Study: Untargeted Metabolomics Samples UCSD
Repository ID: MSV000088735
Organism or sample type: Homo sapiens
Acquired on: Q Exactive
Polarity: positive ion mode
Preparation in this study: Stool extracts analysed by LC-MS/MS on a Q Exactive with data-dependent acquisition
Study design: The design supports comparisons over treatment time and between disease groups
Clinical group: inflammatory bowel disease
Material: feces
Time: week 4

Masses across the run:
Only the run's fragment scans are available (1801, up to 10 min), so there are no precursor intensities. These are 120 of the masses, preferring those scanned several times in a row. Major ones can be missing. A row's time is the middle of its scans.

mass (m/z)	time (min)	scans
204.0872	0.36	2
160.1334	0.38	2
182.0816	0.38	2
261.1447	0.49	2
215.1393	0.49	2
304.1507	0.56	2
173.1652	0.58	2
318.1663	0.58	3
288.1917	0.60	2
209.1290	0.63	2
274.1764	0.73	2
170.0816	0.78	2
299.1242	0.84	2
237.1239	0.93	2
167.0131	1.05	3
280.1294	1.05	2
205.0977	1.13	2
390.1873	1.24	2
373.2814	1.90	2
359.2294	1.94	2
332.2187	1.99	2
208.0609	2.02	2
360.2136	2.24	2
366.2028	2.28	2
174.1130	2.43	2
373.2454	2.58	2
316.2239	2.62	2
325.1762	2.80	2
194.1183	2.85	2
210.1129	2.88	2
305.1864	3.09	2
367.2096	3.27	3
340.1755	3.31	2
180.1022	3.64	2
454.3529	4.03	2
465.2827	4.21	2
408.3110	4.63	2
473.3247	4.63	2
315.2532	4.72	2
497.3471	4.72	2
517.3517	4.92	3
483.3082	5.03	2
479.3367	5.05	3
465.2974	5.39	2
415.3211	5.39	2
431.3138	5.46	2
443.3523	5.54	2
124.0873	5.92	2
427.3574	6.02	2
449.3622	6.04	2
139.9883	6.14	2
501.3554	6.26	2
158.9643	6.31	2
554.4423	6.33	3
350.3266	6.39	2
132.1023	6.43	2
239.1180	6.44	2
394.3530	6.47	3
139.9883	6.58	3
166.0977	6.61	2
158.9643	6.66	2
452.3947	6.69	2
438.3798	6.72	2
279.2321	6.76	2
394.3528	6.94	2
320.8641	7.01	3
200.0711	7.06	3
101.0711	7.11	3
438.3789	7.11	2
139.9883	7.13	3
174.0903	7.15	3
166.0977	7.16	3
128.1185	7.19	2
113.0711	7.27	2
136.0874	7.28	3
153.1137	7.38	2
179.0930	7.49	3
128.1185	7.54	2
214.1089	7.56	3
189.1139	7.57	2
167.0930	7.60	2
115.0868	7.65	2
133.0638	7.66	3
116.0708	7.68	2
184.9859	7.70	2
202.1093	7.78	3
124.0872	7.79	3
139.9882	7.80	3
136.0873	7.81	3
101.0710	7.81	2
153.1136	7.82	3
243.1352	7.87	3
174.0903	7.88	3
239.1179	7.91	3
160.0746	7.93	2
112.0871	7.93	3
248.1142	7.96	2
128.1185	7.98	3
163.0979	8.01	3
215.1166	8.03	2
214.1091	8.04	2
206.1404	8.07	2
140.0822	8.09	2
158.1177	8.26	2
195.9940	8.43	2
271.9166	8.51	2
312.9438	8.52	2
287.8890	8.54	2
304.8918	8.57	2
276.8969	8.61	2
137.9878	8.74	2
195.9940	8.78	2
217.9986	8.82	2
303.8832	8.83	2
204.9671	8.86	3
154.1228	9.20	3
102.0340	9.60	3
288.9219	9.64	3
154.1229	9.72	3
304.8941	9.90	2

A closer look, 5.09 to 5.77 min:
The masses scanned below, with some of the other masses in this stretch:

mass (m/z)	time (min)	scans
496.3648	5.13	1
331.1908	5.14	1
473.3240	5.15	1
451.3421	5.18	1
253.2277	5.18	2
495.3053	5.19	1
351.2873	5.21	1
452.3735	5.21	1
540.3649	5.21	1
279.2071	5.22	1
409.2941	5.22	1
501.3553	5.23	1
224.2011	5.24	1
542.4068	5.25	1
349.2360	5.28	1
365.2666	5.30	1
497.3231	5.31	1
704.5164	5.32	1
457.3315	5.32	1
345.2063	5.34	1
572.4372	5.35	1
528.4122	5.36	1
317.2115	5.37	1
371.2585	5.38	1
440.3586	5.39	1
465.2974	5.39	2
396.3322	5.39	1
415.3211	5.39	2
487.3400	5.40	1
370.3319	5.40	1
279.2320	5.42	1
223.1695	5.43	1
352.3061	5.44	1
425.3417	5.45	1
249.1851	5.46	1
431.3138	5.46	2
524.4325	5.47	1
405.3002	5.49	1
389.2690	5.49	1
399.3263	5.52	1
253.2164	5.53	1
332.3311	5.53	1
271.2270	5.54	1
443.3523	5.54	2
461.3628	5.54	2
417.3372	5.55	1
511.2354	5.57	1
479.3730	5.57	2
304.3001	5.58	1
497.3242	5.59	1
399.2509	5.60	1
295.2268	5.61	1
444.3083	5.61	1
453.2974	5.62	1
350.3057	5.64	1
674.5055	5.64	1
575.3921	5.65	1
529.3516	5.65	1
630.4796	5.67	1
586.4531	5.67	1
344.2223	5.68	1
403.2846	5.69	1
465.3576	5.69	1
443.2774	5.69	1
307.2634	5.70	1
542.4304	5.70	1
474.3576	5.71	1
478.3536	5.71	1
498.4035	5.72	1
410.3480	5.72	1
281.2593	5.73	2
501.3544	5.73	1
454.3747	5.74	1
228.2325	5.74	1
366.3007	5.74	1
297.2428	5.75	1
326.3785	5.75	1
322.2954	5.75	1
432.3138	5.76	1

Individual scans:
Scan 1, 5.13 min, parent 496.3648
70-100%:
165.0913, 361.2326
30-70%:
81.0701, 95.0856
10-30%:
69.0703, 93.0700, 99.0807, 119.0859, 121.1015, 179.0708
Best ion formula, uncertain: C28H50NO6+. This scan alone may not settle the call. Confidence 0.75.
Fragment ions: 179.0708 C10H11O3+ | 165.0913 C10H13O2+ | 121.1015 C9H13+ | 119.0859 C9H11+ | 99.0807 C6H11O+ | 95.0856 C7H11+ | 93.0700 C7H9+ | 81.0701 C6H9+ | 69.0703 C5H9+

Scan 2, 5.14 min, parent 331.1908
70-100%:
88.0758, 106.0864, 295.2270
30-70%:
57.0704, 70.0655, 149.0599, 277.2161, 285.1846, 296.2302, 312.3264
Mass differences fit CH2O2 to 285.1846. Small ions: 106.0864 C4H12NO2+, 88.0758 C4H10NO+, 70.0655 C4H8N+, 57.0704 C4H9+.

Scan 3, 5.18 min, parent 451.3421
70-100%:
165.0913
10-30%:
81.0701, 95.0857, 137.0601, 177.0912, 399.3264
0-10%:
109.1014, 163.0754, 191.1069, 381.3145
Best ion formula, uncertain: C27H47O5+. Confidence 0.83.
Fragment ions: 191.1069 C12H15O2+ | 177.0912 C11H13O2+ | 165.0913 C10H13O2+ | 163.0754 C10H11O2+ | 137.0601 C8H9O2+ | 109.1014 C8H13+ | 95.0857 C7H11+ | 81.0701 C6H9+

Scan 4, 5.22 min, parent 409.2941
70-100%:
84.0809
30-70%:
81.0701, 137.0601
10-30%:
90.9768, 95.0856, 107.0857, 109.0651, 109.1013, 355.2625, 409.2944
Mass differences fit 3 H2O to 355.2625. Small ions: 109.1013 C8H13+, 109.0651 C7H9O+, 107.0857 C8H11+, 95.0856 C7H11+, 84.0809 C5H10N+, 81.0701 C6H9+.

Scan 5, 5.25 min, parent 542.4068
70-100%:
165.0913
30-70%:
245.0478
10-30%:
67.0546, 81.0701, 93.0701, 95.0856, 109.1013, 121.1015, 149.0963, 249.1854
Ion C30H56NO7+, likely [M+NH4]+ of C30H52O7; structure open. This scan alone may not settle the call. Confidence 0.71.
Fragment ions: 249.1854 C16H25O2+ | 165.0913 C10H13O2+ | 149.0963 C10H13O+ | 121.1015 C9H13+ | 109.1013 C8H13+ | 95.0856 C7H11+ | 93.0701 C7H9+ | 81.0701 C6H9+ | 67.0546 C5H7+
Structure candidates for C30H52O7 [M+NH4]+, most likely first: Cubensic acid, CCC(C)CC(C=C(C)C(O)C(C)C=CC(O)C(C)C=CC(O)C(C)C=C(C)C(O)C(C)C(=O)O)CO 9% | C=CC(C=C(O)C(O)C(C)C=CC(O)C(C)CCC(O)C(C)C=C(C)C(O)C(C)C(=O)O)CC(C)CC 9% | something else 82%

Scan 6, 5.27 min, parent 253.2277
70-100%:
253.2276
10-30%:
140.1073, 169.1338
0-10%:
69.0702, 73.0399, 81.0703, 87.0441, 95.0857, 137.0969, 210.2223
The ion is C15H29N2O+. Confidence 0.95.
Fragment ions: 253.2276 C15H29N2O+ precursor | 210.2223 C14H28N+ (HNCO lost) | 169.1338 C9H17N2O+ (C6H12 lost) | 140.1073 C8H14NO+ | 137.0969 C9H13O+ | 95.0857 C7H11+ | 81.0703 C6H9+ | 73.0399 C2H5N2O+ | 69.0702 C5H9+

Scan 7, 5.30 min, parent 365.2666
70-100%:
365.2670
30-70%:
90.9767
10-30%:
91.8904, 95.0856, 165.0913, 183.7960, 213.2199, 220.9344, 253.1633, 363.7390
Small ions: 95.0856 C7H11+.

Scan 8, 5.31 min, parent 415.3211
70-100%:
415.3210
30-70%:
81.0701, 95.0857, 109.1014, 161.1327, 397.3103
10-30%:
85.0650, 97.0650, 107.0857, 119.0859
The ion is C27H43O3+. Confidence 1.00.
Fragment ions: 415.3210 C27H43O3+ precursor | 397.3103 C27H41O2+ (H2O lost) | 161.1327 C12H17+ | 119.0859 C9H11+ | 109.1014 C8H13+ | 107.0857 C8H11+ | 97.0650 C6H9O+ | 95.0857 C7H11+ | 85.0650 C5H9O+ | 81.0701 C6H9+

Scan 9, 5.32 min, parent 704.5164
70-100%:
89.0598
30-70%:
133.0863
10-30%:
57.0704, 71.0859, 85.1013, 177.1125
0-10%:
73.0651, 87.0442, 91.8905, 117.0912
Tentatively CCCCCCCCCCOCCOCCOCCOCCOCCOCCOCCOCCOCCOCCOCCOCCO or a related isomer (C34H70O13, [M+NH4]+). Confidence 0.56.
Fragment ions: 177.1125 C8H17O4+ | 133.0863 C6H13O3+ | 117.0912 C6H13O2+ | 89.0598 C4H9O2+ | 87.0442 C4H7O2+ | 85.1013 C6H13+ | 73.0651 C4H9O+ | 71.0859 C5H11+ | 57.0704 C4H9+

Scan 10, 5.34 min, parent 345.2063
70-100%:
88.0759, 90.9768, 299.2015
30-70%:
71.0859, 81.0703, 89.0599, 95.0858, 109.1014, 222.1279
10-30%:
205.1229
The ion is C21H29O4+. Confidence 0.92.
Fragment ions: 299.2015 C20H27O2+ (CH2O2 lost) | 205.1229 C13H17O2+ | 109.1014 C8H13+ | 95.0858 C7H11+ | 81.0703 C6H9+ | 71.0859 C5H11+

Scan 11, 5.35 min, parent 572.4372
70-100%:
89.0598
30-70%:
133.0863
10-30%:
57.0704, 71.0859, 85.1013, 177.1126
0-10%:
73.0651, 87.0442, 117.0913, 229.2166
Tentatively CCCCCCCCCCOCCOCCOCCOCCOCCOCCOCCOCCOCCO or a related isomer (C28H58O10, [M+NH4]+). Confidence 0.54.
Fragment ions: 229.2166 C14H29O2+ | 177.1126 C8H17O4+ | 133.0863 C6H13O3+ | 117.0913 C6H13O2+ | 89.0598 C4H9O2+ | 87.0442 C4H7O2+ | 85.1013 C6H13+ | 73.0651 C4H9O+ | 71.0859 C5H11+ | 57.0704 C4H9+

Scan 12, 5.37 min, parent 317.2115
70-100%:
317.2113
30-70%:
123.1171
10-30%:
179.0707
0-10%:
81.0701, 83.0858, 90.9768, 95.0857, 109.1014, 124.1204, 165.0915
The ion is C20H29O3+. Confidence 1.00.
Fragment ions: 317.2113 C20H29O3+ precursor | 179.0707 C10H11O3+ | 165.0915 C10H13O2+ | 123.1171 C9H15+ | 109.1014 C8H13+ | 95.0857 C7H11+ | 83.0858 C6H11+ | 81.0701 C6H9+

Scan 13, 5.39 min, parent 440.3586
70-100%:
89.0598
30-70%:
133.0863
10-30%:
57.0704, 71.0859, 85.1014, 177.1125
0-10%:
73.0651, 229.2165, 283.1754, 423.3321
Tentatively CCCCCCCCCCOCCOCCOCCOCCOCCOCCO or a related isomer (C22H46O7, [M+NH4]+). Confidence 0.64.
Fragment ions: 423.3321 C22H47O7+ (NH3 lost) | 283.1754 C12H27O7+ | 229.2165 C14H29O2+ | 177.1125 C8H17O4+ | 133.0863 C6H13O3+ | 89.0598 C4H9O2+ | 85.1014 C6H13+ | 73.0651 C4H9O+ | 71.0859 C5H11+ | 57.0704 C4H9+

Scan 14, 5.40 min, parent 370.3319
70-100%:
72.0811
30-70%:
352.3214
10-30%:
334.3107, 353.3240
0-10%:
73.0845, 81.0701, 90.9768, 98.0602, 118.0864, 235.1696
Ion C22H44NO3+, likely [M+H]+ of C22H43NO3; structure open. Confidence 0.92.
Fragment ions: 352.3214 C22H42NO2+ (H2O lost) | 334.3107 C22H40NO+ (2 H2O lost) | 118.0864 C5H12NO2+ | 98.0602 C5H8NO+ | 81.0701 C6H9+ | 72.0811 C4H10N+

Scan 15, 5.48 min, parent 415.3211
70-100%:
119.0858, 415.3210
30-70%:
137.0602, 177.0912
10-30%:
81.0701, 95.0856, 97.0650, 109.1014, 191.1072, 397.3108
The ion is C27H43O3+. Confidence 0.99.
Fragment ions: 415.3210 C27H43O3+ precursor | 397.3108 C27H41O2+ (H2O lost) | 191.1072 C12H15O2+ | 177.0912 C11H13O2+ | 137.0602 C8H9O2+ | 119.0858 C9H11+ | 109.1014 C8H13+ | 97.0650 C6H9O+ | 95.0856 C7H11+ | 81.0701 C6H9+

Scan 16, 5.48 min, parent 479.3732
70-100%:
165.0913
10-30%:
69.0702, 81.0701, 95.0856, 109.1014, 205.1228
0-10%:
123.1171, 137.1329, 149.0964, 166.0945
Ion C29H51O5+, likely [M+H]+ of C29H50O5; structure open. Confidence 0.96.
Fragment ions: 205.1228 C13H17O2+ | 165.0913 C10H13O2+ | 149.0964 C10H13O+ | 137.1329 C10H17+ | 123.1171 C9H15+ | 109.1014 C8H13+ | 95.0856 C7H11+ | 81.0701 C6H9+ | 69.0702 C5H9+

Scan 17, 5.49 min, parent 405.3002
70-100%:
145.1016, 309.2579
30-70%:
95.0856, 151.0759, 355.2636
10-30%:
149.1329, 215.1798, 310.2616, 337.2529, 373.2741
C25H40O4, [M+H]+: methyl (3alpha)-3-hydroxy-12-oxocholan-24-oate or an isomer (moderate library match). COC(=O)CCC(C)C1CCC2C3CCC4CC(O)CCC4(C)C3CC(=O)C12C.
Fragment ions: 373.2741 C24H37O3+ (CH4O lost) | 355.2636 C24H35O2+ | 337.2529 C24H33O+ | 309.2579 C23H33+ | 215.1798 C16H23+ | 149.1329 C11H17+ | 145.1016 C11H13+ | 95.0856 C7H11+

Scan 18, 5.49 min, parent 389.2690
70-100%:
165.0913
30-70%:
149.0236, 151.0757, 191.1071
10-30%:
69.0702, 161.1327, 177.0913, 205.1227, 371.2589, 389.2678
The ion is C24H37O4+. Confidence 0.99.
Fragment ions: 389.2678 C24H37O4+ precursor | 371.2589 C24H35O3+ (H2O lost) | 205.1227 C13H17O2+ | 191.1071 C12H15O2+ | 177.0913 C11H13O2+ | 165.0913 C10H13O2+ | 161.1327 C12H17+ | 151.0757 C9H11O2+ | 149.0236 C8H5O3+ | 69.0702 C5H9+

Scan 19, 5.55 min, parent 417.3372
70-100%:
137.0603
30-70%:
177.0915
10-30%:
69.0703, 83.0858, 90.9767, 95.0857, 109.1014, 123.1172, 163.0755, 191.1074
The ion is C27H45O3+. Confidence 1.00. Likely class: Prenol lipids.
Fragment ions: 191.1074 C12H15O2+ | 177.0915 C11H13O2+ | 163.0755 C10H11O2+ | 137.0603 C8H9O2+ | 123.1172 C9H15+ | 109.1014 C8H13+ | 95.0857 C7H11+ | 83.0858 C6H11+ | 69.0703 C5H9+

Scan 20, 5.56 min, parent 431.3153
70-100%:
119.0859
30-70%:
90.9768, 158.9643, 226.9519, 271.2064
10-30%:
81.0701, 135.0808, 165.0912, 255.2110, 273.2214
Ion C27H43O4+, likely [M+H]+ of C27H42O4; structure open. Confidence 0.94.
Fragment ions: 273.2214 C19H29O+ | 271.2064 C19H27O+ | 255.2110 C19H27+ | 165.0912 C10H13O2+ | 135.0808 C9H11O+ | 119.0859 C9H11+ | 81.0701 C6H9+

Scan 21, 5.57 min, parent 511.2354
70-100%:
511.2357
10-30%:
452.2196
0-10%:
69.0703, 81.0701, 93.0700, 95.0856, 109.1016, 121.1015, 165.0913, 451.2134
Mass differences fit C2H4O2 to 451.2134. Small ions: 121.1015 C9H13+, 109.1016 C8H13+, 95.0856 C7H11+, 93.0700 C7H9+, 81.0701 C6H9+, 69.0703 C5H9+.

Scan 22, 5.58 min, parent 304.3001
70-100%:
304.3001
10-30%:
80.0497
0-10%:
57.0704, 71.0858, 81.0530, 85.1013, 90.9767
Cetylpyridinium, CCCCCCCCCCCCCCCC[n+]1ccccc1 or a close isomer (C21H38N, [M]+). Confidence 0.94. Likely class: Pyridines and derivatives.
Fragment ions: 304.3001 C21H38N+ precursor | 80.0497 C5H6N+ | 71.0858 C5H11+ | 57.0704 C4H9+

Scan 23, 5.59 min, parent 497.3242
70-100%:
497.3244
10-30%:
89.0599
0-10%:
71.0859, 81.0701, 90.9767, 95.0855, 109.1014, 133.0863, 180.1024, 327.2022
The ion is C29H46NaO5+. Another ion of the same compound would help confirm this. Confidence 0.94.
Fragment ions: 497.3244 C29H46NaO5+ precursor | 109.1014 C8H13+ | 95.0855 C7H11+ | 81.0701 C6H9+ | 71.0859 C5H11+

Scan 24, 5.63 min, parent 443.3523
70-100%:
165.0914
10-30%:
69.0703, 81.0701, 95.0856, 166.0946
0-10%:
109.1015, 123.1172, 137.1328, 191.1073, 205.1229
Comes out with scan 16, and the two masses fit one molecule, C29H50O5, as [M+H]+ there and [M+H-2H2O]+ here. That would make the ion C29H47O3+.
Fragment ions: 205.1229 C13H17O2+ | 191.1073 C12H15O2+ | 165.0914 C10H13O2+ | 137.1328 C10H17+ | 123.1172 C9H15+ | 109.1015 C8H13+ | 95.0856 C7H11+ | 81.0701 C6H9+ | 69.0703 C5H9+

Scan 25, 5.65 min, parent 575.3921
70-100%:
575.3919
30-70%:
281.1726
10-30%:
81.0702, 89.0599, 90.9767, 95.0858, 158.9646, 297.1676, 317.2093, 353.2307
Small ions: 95.0858 C7H11+, 89.0599 C4H9O2+, 81.0702 C6H9+.

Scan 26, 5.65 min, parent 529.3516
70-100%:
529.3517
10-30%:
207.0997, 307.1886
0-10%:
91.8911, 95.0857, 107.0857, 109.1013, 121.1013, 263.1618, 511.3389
Best ion formula, uncertain: C30H50NaO6+. Confidence 0.61.
Fragment ions: 529.3517 C30H50NaO6+ precursor | 511.3389 C30H48NaO5+ (H2O lost) | 307.1886 C16H28NaO4+ | 263.1618 C14H24NaO3+ | 207.0997 C10H16NaO3+ | 121.1013 C9H13+ | 109.1013 C8H13+ | 107.0857 C8H11+ | 95.0857 C7H11+

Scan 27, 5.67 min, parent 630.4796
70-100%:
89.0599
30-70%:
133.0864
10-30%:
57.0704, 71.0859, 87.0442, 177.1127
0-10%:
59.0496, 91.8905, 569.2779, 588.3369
Tentatively CCCCCCCCCCCOCCOCCOCCOCCOCCOCCOCCOCCOCCOCCO or a related isomer (C31H64O11, [M+NH4]+). Confidence 0.56.
Fragment ions: 177.1127 C8H17O4+ | 133.0864 C6H13O3+ | 89.0599 C4H9O2+ | 87.0442 C4H7O2+ | 71.0859 C5H11+ | 59.0496 C3H7O+ | 57.0704 C4H9+

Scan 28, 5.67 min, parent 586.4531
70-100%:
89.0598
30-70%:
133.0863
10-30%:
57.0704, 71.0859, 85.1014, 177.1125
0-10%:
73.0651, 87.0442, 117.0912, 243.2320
Tentatively CCCCCCCCCCCOCCOCCOCCOCCOCCOCCOCCOCCOCCO or a related isomer (C29H60O10, [M+NH4]+). Confidence 0.61.
Fragment ions: 243.2320 C15H31O2+ | 177.1125 C8H17O4+ | 133.0863 C6H13O3+ | 117.0912 C6H13O2+ | 89.0598 C4H9O2+ | 87.0442 C4H7O2+ | 85.1014 C6H13+ | 73.0651 C4H9O+ | 71.0859 C5H11+ | 57.0704 C4H9+

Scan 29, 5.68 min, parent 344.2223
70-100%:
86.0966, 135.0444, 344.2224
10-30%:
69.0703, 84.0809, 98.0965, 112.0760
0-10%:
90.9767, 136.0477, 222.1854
[M+H]+, C21H29NO3, O=C(CCCCCCC=Cc1ccc2c(c1)OCO2)N1CCCCC1, Piperolein B [level 2].
Fragment ions: 344.2224 C21H30NO3+ precursor | 222.1854 C14H24NO+ from *C=CCCCCCCC(=O)N1CCCCC1 | 135.0444 C8H7O2+ | 112.0760 C6H10NO+ from *C(=O)N1CCCCC1 | 98.0965 C6H12N+ | 86.0966 C5H12N+ from *N1CCCCC1 | 84.0809 C5H10N+ tetrahydropyridinium (piperidine type) | 69.0703 C5H9+

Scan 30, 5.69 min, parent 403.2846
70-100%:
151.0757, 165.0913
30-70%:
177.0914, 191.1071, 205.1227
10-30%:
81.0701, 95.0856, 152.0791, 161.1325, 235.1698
The ion is C25H39O4+. Confidence 0.99.
Fragment ions: 235.1698 C15H23O2+ | 205.1227 C13H17O2+ | 191.1071 C12H15O2+ | 177.0914 C11H13O2+ | 165.0913 C10H13O2+ | 161.1325 C12H17+ | 151.0757 C9H11O2+ | 95.0856 C7H11+ | 81.0701 C6H9+

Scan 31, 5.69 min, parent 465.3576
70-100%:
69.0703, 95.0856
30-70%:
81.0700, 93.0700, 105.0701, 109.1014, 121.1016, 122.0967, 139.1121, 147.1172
Best ion formula, uncertain: C28H49O5+. Confidence 0.70.
Fragment ions: 147.1172 C11H15+ | 139.1121 C9H15O+ | 121.1016 C9H13+ | 109.1014 C8H13+ | 105.0701 C8H9+ | 95.0856 C7H11+ | 93.0700 C7H9+ | 81.0700 C6H9+ | 69.0703 C5H9+

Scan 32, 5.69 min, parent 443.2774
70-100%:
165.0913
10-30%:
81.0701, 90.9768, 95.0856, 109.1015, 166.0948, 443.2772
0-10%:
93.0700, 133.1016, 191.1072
Small ions: 133.1016 C10H13+, 109.1015 C8H13+, 95.0856 C7H11+, 93.0700 C7H9+, 81.0701 C6H9+. Formula candidates: C20H44O8P+, score 0.13.

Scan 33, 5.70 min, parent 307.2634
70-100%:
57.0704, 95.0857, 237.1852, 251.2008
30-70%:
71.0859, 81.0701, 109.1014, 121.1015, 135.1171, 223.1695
The ion is C20H35O2+. Confidence 1.00.
Fragment ions: 251.2008 C16H27O2+ (C4H8 lost) | 237.1852 C15H25O2+ (C5H10 lost) | 223.1695 C14H23O2+ (C6H12 lost) | 135.1171 C10H15+ | 121.1015 C9H13+ | 109.1014 C8H13+ | 95.0857 C7H11+ | 81.0701 C6H9+ | 71.0859 C5H11+ | 57.0704 C4H9+

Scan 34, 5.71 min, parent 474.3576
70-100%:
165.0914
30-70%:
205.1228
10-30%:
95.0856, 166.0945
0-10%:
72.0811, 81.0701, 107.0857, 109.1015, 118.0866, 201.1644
Ion C29H48NO4+, likely [M+NH4]+ of C29H44O4; structure open. Confidence 0.92. Likely class: Prenol lipids.
Fragment ions: 205.1228 C13H17O2+ | 201.1644 C15H21+ | 165.0914 C10H13O2+ | 109.1015 C8H13+ | 107.0857 C8H11+ | 95.0856 C7H11+ | 81.0701 C6H9+
Structure candidates for C29H44O4 [M+NH4]+, most likely first: CC(=CCCC(C)=CCCC1(C)CCc2c(C)c(O)c(C)c(C)c2O1)CCC=C(CO)CO 15% | something else 85%

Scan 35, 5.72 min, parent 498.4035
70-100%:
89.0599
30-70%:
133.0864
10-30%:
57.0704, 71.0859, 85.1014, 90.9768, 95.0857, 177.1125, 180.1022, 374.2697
Small ions: 133.0864 C6H13O3+, 95.0857 C7H11+, 89.0599 C4H9O2+, 85.1014 C6H13+, 71.0859 C5H11+, 57.0704 C4H9+.

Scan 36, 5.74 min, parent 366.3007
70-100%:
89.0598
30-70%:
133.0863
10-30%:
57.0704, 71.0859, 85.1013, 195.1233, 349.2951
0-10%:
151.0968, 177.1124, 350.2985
The ion is C22H40NO3+. Confidence 0.99.
Fragment ions: 85.1013 C6H13+ | 71.0859 C5H11+ | 57.0704 C4H9+

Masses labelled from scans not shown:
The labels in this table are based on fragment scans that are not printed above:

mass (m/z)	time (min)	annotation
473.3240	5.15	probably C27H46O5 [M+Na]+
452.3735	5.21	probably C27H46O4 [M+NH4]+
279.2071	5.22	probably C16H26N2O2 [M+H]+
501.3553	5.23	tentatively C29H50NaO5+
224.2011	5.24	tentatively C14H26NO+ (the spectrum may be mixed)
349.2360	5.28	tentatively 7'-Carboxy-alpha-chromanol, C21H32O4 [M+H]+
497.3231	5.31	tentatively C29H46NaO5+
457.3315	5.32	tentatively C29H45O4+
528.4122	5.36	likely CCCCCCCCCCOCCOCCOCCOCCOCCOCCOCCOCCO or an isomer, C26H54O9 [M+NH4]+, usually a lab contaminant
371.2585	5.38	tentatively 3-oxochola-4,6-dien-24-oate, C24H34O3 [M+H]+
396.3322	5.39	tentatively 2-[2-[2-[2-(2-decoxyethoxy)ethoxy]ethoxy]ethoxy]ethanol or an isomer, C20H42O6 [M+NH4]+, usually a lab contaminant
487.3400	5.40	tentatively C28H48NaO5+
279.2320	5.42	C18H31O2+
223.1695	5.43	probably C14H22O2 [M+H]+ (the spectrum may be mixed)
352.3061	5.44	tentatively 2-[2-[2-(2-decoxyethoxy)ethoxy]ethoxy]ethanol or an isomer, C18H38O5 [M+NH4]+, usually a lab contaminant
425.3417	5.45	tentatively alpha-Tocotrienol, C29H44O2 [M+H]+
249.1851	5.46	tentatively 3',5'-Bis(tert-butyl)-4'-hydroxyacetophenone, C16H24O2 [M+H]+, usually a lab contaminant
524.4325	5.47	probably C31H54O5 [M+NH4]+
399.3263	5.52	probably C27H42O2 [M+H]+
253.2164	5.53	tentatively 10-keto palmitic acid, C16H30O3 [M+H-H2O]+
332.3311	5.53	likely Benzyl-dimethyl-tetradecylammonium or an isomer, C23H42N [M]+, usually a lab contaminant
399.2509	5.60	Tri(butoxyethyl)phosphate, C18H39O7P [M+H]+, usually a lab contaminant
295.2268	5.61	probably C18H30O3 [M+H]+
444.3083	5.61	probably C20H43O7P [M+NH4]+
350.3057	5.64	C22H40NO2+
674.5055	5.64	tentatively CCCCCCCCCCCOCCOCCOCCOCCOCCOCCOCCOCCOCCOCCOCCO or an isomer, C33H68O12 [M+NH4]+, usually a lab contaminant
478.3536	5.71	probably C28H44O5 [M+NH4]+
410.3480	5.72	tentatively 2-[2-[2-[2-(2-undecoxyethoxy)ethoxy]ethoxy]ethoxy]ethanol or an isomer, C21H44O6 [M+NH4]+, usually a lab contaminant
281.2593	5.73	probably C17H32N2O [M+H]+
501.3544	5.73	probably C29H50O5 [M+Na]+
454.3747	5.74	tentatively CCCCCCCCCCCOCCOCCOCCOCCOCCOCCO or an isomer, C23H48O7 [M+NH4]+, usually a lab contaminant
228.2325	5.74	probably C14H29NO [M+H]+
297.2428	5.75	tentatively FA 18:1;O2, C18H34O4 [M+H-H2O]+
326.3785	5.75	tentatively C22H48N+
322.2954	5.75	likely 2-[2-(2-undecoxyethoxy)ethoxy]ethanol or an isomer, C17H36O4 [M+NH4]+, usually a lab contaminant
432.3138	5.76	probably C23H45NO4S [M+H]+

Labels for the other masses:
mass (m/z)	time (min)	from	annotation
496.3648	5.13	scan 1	tentatively C28H50NO6+
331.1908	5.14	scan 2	unknown
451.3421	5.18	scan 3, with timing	probably [M+H]+ of the molecule that gives 473.3240 (C27H46O5)
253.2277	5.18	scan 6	C15H29N2O+
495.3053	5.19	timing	probably [M+2Na-H]+ of the molecule that gives 473.3240 (C27H46O5)
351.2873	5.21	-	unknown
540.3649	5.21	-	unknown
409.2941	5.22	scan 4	unknown
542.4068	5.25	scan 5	probably C30H52O7 [M+NH4]+
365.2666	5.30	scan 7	unknown
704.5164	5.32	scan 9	tentatively CCCCCCCCCCOCCOCCOCCOCCOCCOCCOCCOCCOCCOCCOCCOCCO or an isomer, C34H70O13 [M+NH4]+, usually a lab contaminant
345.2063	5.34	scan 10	C21H29O4+
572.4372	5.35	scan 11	tentatively CCCCCCCCCCOCCOCCOCCOCCOCCOCCOCCOCCOCCO or an isomer, C28H58O10 [M+NH4]+, usually a lab contaminant
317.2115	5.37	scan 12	C20H29O3+
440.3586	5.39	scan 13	tentatively CCCCCCCCCCOCCOCCOCCOCCOCCOCCO or an isomer, C22H46O7 [M+NH4]+, usually a lab contaminant
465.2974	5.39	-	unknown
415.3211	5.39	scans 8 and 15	C27H43O3+
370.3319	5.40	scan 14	probably C22H43NO3 [M+H]+
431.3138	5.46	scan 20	probably C27H42O4 [M+H]+
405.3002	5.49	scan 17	tentatively methyl (3alpha)-3-hydroxy-12-oxocholan-24-oate or an isomer, C25H40O4 [M+H]+
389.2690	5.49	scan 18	C24H37O4+
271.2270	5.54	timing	probably [M+H]+ of the molecule that gives 253.2164 (tentatively 10-keto palmitic acid)
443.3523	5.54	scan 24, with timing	probably [M+H-2H2O]+ of the molecule that gives 479.3730 (C29H50O5)
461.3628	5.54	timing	probably [M+H-H2O]+ of the molecule that gives 479.3730 (C29H50O5)
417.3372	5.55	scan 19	C27H45O3+
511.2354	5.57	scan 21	unknown
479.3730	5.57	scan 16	probably C29H50O5 [M+H]+
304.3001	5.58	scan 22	Cetylpyridinium or an isomer, C21H38N [M]+, usually a lab contaminant
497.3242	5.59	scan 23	probably C29H46NaO5+
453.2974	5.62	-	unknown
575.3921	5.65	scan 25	unknown
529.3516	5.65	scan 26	tentatively C30H50NaO6+
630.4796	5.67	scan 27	tentatively CCCCCCCCCCCOCCOCCOCCOCCOCCOCCOCCOCCOCCOCCO or an isomer, C31H64O11 [M+NH4]+, usually a lab contaminant
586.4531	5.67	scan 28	tentatively CCCCCCCCCCCOCCOCCOCCOCCOCCOCCOCCOCCOCCO or an isomer, C29H60O10 [M+NH4]+, usually a lab contaminant
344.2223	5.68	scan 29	putatively Piperolein B, C21H29NO3 [M+H]+
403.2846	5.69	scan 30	C25H39O4+
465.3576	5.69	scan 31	tentatively C28H49O5+
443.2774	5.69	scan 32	unknown
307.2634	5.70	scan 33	C20H35O2+
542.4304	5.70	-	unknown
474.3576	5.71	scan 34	probably C29H44O4 [M+NH4]+
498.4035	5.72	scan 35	unknown
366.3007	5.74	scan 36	C22H40NO3+

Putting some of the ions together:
- At 5.15 min, 3 masses probably come from one molecule, C27H46O5: 473.3240 [M+Na]+, 451.3421 [M+H]+ and 495.3053 [M+2Na-H]+.
- At 5.53 min, 2 masses probably come from one molecule, tentatively 10-keto palmitic acid (C16H30O3): 253.2164 [M+H-H2O]+ and 271.2270 [M+H]+.
- At 5.57 min, 3 masses probably come from one molecule, C29H50O5: 479.3730 [M+H]+, 461.3628 [M+H-H2O]+ and 443.3523 [M+H-2H2O]+.